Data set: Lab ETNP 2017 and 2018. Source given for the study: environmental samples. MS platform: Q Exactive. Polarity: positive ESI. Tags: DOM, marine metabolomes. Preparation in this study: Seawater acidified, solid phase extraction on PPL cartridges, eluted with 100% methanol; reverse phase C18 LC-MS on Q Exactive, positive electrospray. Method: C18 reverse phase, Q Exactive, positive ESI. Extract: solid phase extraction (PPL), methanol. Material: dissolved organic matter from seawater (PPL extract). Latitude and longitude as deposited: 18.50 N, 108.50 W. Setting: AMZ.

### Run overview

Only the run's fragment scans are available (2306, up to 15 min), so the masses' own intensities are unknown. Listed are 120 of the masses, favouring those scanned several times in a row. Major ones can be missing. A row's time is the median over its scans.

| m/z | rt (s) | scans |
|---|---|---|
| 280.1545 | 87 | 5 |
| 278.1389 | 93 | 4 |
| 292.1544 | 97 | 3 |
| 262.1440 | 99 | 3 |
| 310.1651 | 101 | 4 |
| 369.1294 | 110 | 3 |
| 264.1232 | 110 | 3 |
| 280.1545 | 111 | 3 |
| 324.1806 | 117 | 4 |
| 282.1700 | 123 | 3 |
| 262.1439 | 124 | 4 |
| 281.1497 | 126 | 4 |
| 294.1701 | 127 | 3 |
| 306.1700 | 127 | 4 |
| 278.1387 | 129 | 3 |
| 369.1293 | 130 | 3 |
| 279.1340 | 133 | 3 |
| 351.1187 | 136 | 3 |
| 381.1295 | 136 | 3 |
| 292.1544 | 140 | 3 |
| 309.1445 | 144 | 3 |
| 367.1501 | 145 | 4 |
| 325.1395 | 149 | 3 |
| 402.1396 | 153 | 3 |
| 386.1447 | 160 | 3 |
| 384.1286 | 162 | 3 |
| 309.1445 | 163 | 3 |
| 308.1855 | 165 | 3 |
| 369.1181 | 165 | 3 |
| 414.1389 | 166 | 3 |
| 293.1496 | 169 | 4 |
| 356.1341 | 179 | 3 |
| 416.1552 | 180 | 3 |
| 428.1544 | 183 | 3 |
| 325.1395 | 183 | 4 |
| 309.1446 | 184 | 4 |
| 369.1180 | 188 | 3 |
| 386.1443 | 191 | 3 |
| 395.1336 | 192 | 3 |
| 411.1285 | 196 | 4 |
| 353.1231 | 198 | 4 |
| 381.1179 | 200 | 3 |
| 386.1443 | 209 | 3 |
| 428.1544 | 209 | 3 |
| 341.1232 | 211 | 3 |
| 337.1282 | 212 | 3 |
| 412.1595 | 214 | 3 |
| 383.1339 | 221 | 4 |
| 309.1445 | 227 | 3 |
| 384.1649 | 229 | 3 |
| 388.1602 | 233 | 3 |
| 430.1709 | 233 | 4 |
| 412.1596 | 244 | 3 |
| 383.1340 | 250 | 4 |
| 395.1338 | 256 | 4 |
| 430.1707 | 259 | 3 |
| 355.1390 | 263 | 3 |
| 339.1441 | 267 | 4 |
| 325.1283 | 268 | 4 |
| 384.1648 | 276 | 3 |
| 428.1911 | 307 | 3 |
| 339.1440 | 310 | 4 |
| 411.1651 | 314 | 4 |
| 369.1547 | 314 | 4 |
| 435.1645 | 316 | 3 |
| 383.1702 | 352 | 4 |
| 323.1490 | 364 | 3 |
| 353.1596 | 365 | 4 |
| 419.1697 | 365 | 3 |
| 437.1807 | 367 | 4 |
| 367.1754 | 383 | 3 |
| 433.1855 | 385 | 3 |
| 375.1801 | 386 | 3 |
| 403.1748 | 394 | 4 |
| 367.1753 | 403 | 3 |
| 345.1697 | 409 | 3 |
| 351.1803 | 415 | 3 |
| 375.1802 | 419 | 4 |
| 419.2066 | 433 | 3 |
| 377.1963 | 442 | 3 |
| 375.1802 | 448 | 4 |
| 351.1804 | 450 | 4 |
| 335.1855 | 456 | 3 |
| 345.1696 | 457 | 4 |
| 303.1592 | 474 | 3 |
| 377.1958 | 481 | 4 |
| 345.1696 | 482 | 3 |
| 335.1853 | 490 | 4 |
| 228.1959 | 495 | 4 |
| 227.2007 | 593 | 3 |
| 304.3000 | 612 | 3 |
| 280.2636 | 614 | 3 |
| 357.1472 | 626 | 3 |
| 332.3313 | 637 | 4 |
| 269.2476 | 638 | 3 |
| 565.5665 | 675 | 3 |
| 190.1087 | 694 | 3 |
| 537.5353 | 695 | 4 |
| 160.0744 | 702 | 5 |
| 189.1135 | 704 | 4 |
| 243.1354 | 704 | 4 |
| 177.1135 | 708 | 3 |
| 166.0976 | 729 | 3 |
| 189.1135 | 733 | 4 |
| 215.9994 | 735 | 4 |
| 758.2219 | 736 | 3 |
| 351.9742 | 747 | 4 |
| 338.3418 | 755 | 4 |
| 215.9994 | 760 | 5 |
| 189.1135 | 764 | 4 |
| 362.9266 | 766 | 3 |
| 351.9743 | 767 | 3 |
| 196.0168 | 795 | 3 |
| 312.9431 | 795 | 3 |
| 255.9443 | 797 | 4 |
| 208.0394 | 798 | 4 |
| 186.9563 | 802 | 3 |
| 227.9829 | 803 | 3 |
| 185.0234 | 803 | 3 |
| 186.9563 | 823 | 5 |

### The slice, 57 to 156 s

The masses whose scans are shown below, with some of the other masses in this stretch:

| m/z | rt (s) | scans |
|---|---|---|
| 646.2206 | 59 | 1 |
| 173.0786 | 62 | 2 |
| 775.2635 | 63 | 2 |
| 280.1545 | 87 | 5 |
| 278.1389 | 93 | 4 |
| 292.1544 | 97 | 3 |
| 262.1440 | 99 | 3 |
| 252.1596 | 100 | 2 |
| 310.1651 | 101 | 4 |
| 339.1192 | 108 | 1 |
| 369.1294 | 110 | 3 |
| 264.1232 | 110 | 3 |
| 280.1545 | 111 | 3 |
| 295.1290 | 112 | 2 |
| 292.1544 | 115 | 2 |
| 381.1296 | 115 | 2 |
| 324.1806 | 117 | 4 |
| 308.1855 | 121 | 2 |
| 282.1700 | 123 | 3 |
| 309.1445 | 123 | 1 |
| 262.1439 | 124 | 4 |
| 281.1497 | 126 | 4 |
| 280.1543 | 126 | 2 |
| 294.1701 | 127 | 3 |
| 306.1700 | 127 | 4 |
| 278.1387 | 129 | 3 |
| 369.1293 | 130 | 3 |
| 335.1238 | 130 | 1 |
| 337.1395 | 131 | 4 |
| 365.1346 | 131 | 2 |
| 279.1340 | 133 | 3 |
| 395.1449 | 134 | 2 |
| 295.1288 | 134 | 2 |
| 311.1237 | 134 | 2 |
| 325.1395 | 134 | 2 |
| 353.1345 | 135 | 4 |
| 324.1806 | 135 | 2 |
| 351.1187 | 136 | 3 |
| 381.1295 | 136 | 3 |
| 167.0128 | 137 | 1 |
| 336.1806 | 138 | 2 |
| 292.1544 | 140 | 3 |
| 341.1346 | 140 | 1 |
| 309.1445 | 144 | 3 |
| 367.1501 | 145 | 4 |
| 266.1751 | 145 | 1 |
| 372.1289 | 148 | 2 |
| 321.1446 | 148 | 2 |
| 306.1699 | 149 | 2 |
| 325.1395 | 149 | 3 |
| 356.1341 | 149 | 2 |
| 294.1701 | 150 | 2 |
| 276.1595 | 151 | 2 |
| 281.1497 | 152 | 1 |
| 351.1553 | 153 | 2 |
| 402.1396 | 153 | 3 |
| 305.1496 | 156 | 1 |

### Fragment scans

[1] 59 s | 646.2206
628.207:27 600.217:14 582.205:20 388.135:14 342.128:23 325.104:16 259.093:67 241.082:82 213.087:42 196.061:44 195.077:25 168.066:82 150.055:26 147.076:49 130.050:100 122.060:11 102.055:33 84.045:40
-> Likely formula C25H35N5O15 ([M+H]+, ion C25H36N5O15+). Class: Carboxylic acids and derivatives.
Fragment ions:
84.045 = C4H6NO+
102.055 = C4H8NO2+
122.060 = C7H8NO+
130.050 = C5H8NO3+
147.076 = C5H11N2O3+
150.055 = C8H8NO2+
168.066 = C8H10NO3+
195.077 = C9H11N2O3+
196.061 = C9H10NO4+
213.087 = C9H13N2O4+
241.082 = C10H13N2O5+
259.093 = C10H15N2O6+
325.104 = C14H17N2O7+
388.135 = C15H22N3O9+
582.205 = C24H32N5O12+

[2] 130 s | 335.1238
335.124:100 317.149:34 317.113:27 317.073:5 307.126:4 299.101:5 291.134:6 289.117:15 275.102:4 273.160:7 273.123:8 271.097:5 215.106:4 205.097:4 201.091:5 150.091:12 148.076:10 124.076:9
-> Best ion formula, uncertain: C16H19N2O6+. Another ion of the same compound would help confirm this.
Fragment ions:
124.076 = C7H10NO+
148.076 = C9H10NO+
150.091 = C9H12NO+
201.091 = C13H13O2+
205.097 = C11H13N2O2+
273.123 = C15H17N2O3+
291.134 = C15H19N2O4+
317.113 = C16H17N2O5+
335.124 = C16H19N2O6+ (precursor)

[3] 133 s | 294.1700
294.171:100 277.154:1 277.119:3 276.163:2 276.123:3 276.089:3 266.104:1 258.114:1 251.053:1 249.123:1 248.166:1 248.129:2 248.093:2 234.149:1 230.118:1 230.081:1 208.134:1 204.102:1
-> Best ion formula, uncertain: C16H24NO4+.

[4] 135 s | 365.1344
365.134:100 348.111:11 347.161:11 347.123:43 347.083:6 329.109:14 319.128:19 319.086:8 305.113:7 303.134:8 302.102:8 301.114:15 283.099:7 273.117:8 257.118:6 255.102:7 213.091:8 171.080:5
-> Best ion formula, uncertain: C17H21N2O7+. A better scan would help confirm this.

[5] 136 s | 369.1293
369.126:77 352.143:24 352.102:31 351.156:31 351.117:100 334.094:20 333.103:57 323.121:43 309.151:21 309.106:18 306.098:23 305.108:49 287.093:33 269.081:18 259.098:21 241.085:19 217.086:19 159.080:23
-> Formula: undetermined. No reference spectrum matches.

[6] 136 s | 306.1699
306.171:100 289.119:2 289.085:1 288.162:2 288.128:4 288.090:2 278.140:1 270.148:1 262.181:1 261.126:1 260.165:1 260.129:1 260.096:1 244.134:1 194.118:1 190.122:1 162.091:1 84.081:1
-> Best ion formula, uncertain: C17H24NO4+.

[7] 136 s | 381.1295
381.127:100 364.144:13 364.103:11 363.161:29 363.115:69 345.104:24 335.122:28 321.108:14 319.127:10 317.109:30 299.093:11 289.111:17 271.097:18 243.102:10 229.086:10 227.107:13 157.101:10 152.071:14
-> Mass differences fit NH3 to 364.103, C2H4O2 to 321.108. Small ions: 157.101 C12H13+, 152.071 C8H10NO2+. Formula: undetermined. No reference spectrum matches.

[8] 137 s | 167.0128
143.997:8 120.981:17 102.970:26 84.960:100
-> Reads as inorganic or metal-containing ion.

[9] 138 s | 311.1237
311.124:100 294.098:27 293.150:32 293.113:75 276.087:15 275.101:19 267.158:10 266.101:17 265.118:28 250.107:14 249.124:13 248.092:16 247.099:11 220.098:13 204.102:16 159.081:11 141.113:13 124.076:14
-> Likely formula C14H18N2O6 ([M+H]+, ion C14H19N2O6+).
Fragment ions:
124.076 = C7H10NO+
159.081 = C11H11O+
204.102 = C12H14NO2+
220.098 = C12H14NO3+
248.092 = C13H14NO4+
249.124 = C13H17N2O3+
250.107 = C13H16NO4+
265.118 = C13H17N2O4+
276.087 = C14H14NO5+
293.113 = C14H17N2O5+
294.098 = C14H16NO6+
311.124 = C14H19N2O6+ (precursor)

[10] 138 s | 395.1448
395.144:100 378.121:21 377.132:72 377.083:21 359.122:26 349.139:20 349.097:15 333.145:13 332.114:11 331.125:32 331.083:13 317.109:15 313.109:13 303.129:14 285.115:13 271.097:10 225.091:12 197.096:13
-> Best ion formula, uncertain: C18H23N2O8+. A better scan would help confirm this.

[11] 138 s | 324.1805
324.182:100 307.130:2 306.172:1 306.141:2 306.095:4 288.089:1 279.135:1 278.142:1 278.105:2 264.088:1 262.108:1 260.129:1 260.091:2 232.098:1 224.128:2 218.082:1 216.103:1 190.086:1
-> Best ion formula, uncertain: C17H26NO5+. A better scan would help confirm this.

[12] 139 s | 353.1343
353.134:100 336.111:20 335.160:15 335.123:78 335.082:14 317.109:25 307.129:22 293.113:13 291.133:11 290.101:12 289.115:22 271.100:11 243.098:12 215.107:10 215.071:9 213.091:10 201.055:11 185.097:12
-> Best ion formula, uncertain: C16H21N2O7+.
Fragment ions:
185.097 = C13H13O+
201.055 = C12H9O3+
213.091 = C14H13O2+
215.071 = C13H11O3+
215.107 = C14H15O2+
243.098 = C10H15N2O5+
289.115 = C12H19NO7+•
293.113 = C14H17N2O5+
307.129 = C15H19N2O5+
353.134 = C16H21N2O7+ (precursor)

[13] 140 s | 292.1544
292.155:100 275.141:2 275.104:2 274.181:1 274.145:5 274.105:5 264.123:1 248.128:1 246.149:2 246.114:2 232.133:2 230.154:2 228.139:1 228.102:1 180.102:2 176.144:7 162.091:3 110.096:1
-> Likely formula C16H21NO4 ([M+H]+, ion C16H22NO4+).
Fragment ions:
110.096 = C7H12N+
162.091 = C10H12NO+
176.144 = C12H18N+
180.102 = C10H14NO2+
228.102 = C14H14NO2+
228.139 = C15H18NO+
230.154 = C15H20NO+
232.133 = C14H18NO2+
246.149 = C15H20NO2+
248.128 = C14H18NO3+
264.123 = C14H18NO4+
274.145 = C16H20NO3+
292.155 = C16H22NO4+ (precursor)

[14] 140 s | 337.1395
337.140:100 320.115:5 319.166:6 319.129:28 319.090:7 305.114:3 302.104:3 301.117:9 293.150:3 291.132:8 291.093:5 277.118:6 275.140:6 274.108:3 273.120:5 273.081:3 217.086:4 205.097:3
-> Best ion formula, uncertain: C16H21N2O6+.
Fragment ions:
205.097 = C11H13N2O2+
217.086 = C13H13O3+
273.120 = C12H19NO6+•
274.108 = C15H16NO4+
275.140 = C15H19N2O3+
277.118 = C14H17N2O4+
293.150 = C15H21N2O4+
305.114 = C15H17N2O5+
319.129 = C16H19N2O5+
337.140 = C16H21N2O6+ (precursor)

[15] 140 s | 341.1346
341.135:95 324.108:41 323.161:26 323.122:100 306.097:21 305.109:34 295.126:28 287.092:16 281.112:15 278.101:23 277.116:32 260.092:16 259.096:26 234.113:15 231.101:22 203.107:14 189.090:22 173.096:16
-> The ion is C15H21N2O7+. A better scan would help confirm this.
Fragment ions:
173.096 = C12H13O+
189.090 = C12H13O2+
203.107 = C13H15O2+
231.101 = C14H15O3+
234.113 = C13H16NO3+
260.092 = C14H14NO4+
306.097 = C15H16NO6+
324.108 = C15H18NO7+
341.135 = C15H21N2O7+ (precursor)

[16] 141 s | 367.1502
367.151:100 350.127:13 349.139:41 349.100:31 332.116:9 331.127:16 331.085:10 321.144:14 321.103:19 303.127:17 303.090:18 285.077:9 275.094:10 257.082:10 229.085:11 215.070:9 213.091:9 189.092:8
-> Likely formula C17H22N2O7 ([M+H]+, ion C17H23N2O7+). A better scan would help confirm this.
Fragment ions:
189.092 = C12H13O2+
213.091 = C14H13O2+
215.070 = C13H11O3+
257.082 = C15H13O4+
285.077 = C16H13O5+
349.139 = C17H21N2O6+
367.151 = C17H23N2O7+ (precursor)

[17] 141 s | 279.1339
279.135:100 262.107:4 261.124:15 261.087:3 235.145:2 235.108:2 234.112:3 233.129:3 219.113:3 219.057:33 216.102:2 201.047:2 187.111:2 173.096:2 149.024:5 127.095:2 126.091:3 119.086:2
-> The ion is C14H19N2O4+. A better scan would help confirm this.

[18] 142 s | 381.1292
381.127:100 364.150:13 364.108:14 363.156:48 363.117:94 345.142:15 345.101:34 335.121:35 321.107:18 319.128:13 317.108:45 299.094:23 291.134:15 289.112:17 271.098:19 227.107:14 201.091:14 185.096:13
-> Formula: undetermined. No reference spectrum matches.

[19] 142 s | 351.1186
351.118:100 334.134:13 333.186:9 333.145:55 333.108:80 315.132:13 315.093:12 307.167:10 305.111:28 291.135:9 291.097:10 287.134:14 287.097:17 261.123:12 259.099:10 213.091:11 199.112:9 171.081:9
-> Best ion formula, uncertain: C16H19N2O7+. Another ion of the same compound would help confirm this.

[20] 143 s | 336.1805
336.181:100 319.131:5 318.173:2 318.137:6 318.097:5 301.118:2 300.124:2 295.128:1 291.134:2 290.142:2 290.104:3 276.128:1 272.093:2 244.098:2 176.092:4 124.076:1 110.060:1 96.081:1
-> Best ion formula, uncertain: C18H26NO5+. A better scan would help confirm this.

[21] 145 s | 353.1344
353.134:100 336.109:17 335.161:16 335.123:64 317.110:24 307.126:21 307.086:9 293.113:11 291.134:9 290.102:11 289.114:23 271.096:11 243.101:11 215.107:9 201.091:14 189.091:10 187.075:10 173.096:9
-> Best ion formula, uncertain: C16H21N2O7+.

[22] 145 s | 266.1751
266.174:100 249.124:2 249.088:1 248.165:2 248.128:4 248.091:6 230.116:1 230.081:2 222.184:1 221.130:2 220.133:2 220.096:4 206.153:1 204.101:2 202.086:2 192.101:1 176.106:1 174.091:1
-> Mass differences fit H2O to 248.165, C2H6O to 220.133. Formula: undetermined. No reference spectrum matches.

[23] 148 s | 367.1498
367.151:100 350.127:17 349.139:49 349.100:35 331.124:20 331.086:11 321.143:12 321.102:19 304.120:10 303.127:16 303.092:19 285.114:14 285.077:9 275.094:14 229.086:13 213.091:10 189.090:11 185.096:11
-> The ion is C17H23N2O7+. A better scan would help confirm this.

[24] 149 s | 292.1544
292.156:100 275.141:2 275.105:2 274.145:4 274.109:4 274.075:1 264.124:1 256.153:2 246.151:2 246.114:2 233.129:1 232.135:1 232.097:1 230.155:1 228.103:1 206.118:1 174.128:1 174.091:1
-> Likely formula C16H21NO4 ([M+H]+, ion C16H22NO4+).
Fragment ions:
174.091 = C11H12NO+
174.128 = C12H16N+
206.118 = C12H16NO2+
228.103 = C14H14NO2+
230.155 = C15H20NO+
232.097 = C13H14NO3+
264.124 = C14H18NO4+
274.145 = C16H20NO3+
292.156 = C16H22NO4+ (precursor)
Chance of each structure for C16H21NO4 [M+H]+:
4-cyano-4-(3,4-dimethoxyphenyl)-5-methylhexanoic acid, COc1ccc(C(C#N)(CCC(=O)O)C(C)C)cc1OC, p=10%
Cc1c(C)c(N2CCCCC2)c(C(=O)O)c(C)c1C(=O)O, p=3%
other, p=87%

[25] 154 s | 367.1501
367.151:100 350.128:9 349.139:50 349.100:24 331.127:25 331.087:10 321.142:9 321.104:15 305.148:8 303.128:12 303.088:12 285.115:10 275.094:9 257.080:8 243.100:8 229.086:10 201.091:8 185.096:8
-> The ion is C17H23N2O7+. A better scan would help confirm this.
Fragment ions:
185.096 = C13H13O+
201.091 = C13H13O2+
229.086 = C14H13O3+
349.139 = C17H21N2O6+
367.151 = C17H23N2O7+ (precursor)

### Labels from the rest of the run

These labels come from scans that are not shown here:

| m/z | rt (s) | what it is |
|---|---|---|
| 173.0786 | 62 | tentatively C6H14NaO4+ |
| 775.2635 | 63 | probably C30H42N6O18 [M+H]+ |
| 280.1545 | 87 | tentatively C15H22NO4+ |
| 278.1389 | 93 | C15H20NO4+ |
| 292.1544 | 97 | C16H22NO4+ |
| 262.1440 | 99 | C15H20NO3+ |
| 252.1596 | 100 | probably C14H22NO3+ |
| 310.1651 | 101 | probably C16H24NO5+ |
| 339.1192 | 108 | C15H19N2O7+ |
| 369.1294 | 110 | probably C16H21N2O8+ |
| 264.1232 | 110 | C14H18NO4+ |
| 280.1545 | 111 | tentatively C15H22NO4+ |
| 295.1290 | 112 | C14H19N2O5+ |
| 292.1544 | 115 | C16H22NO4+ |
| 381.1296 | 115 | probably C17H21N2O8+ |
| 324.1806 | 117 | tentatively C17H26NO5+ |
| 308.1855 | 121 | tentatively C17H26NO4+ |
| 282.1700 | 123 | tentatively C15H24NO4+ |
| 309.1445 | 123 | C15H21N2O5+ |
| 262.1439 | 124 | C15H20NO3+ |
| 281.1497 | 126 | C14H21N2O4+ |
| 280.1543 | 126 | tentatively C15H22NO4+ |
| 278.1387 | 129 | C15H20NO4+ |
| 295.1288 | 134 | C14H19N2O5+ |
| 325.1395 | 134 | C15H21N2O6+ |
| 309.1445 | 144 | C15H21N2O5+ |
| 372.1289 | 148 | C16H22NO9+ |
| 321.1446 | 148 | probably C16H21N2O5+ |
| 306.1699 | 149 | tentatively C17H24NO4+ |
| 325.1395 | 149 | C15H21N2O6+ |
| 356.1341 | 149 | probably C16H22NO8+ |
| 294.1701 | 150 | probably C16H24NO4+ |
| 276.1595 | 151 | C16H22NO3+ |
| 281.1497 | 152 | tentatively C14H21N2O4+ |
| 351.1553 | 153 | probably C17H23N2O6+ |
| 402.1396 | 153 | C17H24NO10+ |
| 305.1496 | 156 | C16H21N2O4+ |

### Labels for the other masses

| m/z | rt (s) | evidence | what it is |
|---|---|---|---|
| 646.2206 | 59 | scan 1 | probably C25H35N5O15 [M+H]+ |
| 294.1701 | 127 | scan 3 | tentatively C16H24NO4+ |
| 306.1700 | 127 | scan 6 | tentatively C17H24NO4+ |
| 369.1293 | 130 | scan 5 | unlabelled |
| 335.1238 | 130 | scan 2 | tentatively C16H19N2O6+ |
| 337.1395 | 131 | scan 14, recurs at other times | tentatively C16H21N2O6+ (perhaps background, or a peak's tail) |
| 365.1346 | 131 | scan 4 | tentatively C17H21N2O7+ |
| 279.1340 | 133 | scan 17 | probably C14H19N2O4+ |
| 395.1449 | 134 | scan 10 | tentatively C18H23N2O8+ |
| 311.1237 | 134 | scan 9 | probably C14H18N2O6 [M+H]+ |
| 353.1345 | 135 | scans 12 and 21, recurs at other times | tentatively C16H21N2O7+ (perhaps background, or a peak's tail) |
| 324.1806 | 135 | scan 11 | tentatively C17H26NO5+ |
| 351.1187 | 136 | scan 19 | tentatively C16H19N2O7+ |
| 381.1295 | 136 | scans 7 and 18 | unlabelled |
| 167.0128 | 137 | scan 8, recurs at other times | probably an inorganic or metal-containing ion (perhaps background, or a peak's tail) |
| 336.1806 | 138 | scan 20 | tentatively C18H26NO5+ |
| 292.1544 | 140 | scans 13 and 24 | probably C16H21NO4 [M+H]+ |
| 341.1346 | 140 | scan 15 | probably C15H21N2O7+ |
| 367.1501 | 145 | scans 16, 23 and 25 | probably C17H22N2O7 [M+H]+ |
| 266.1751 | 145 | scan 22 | unlabelled |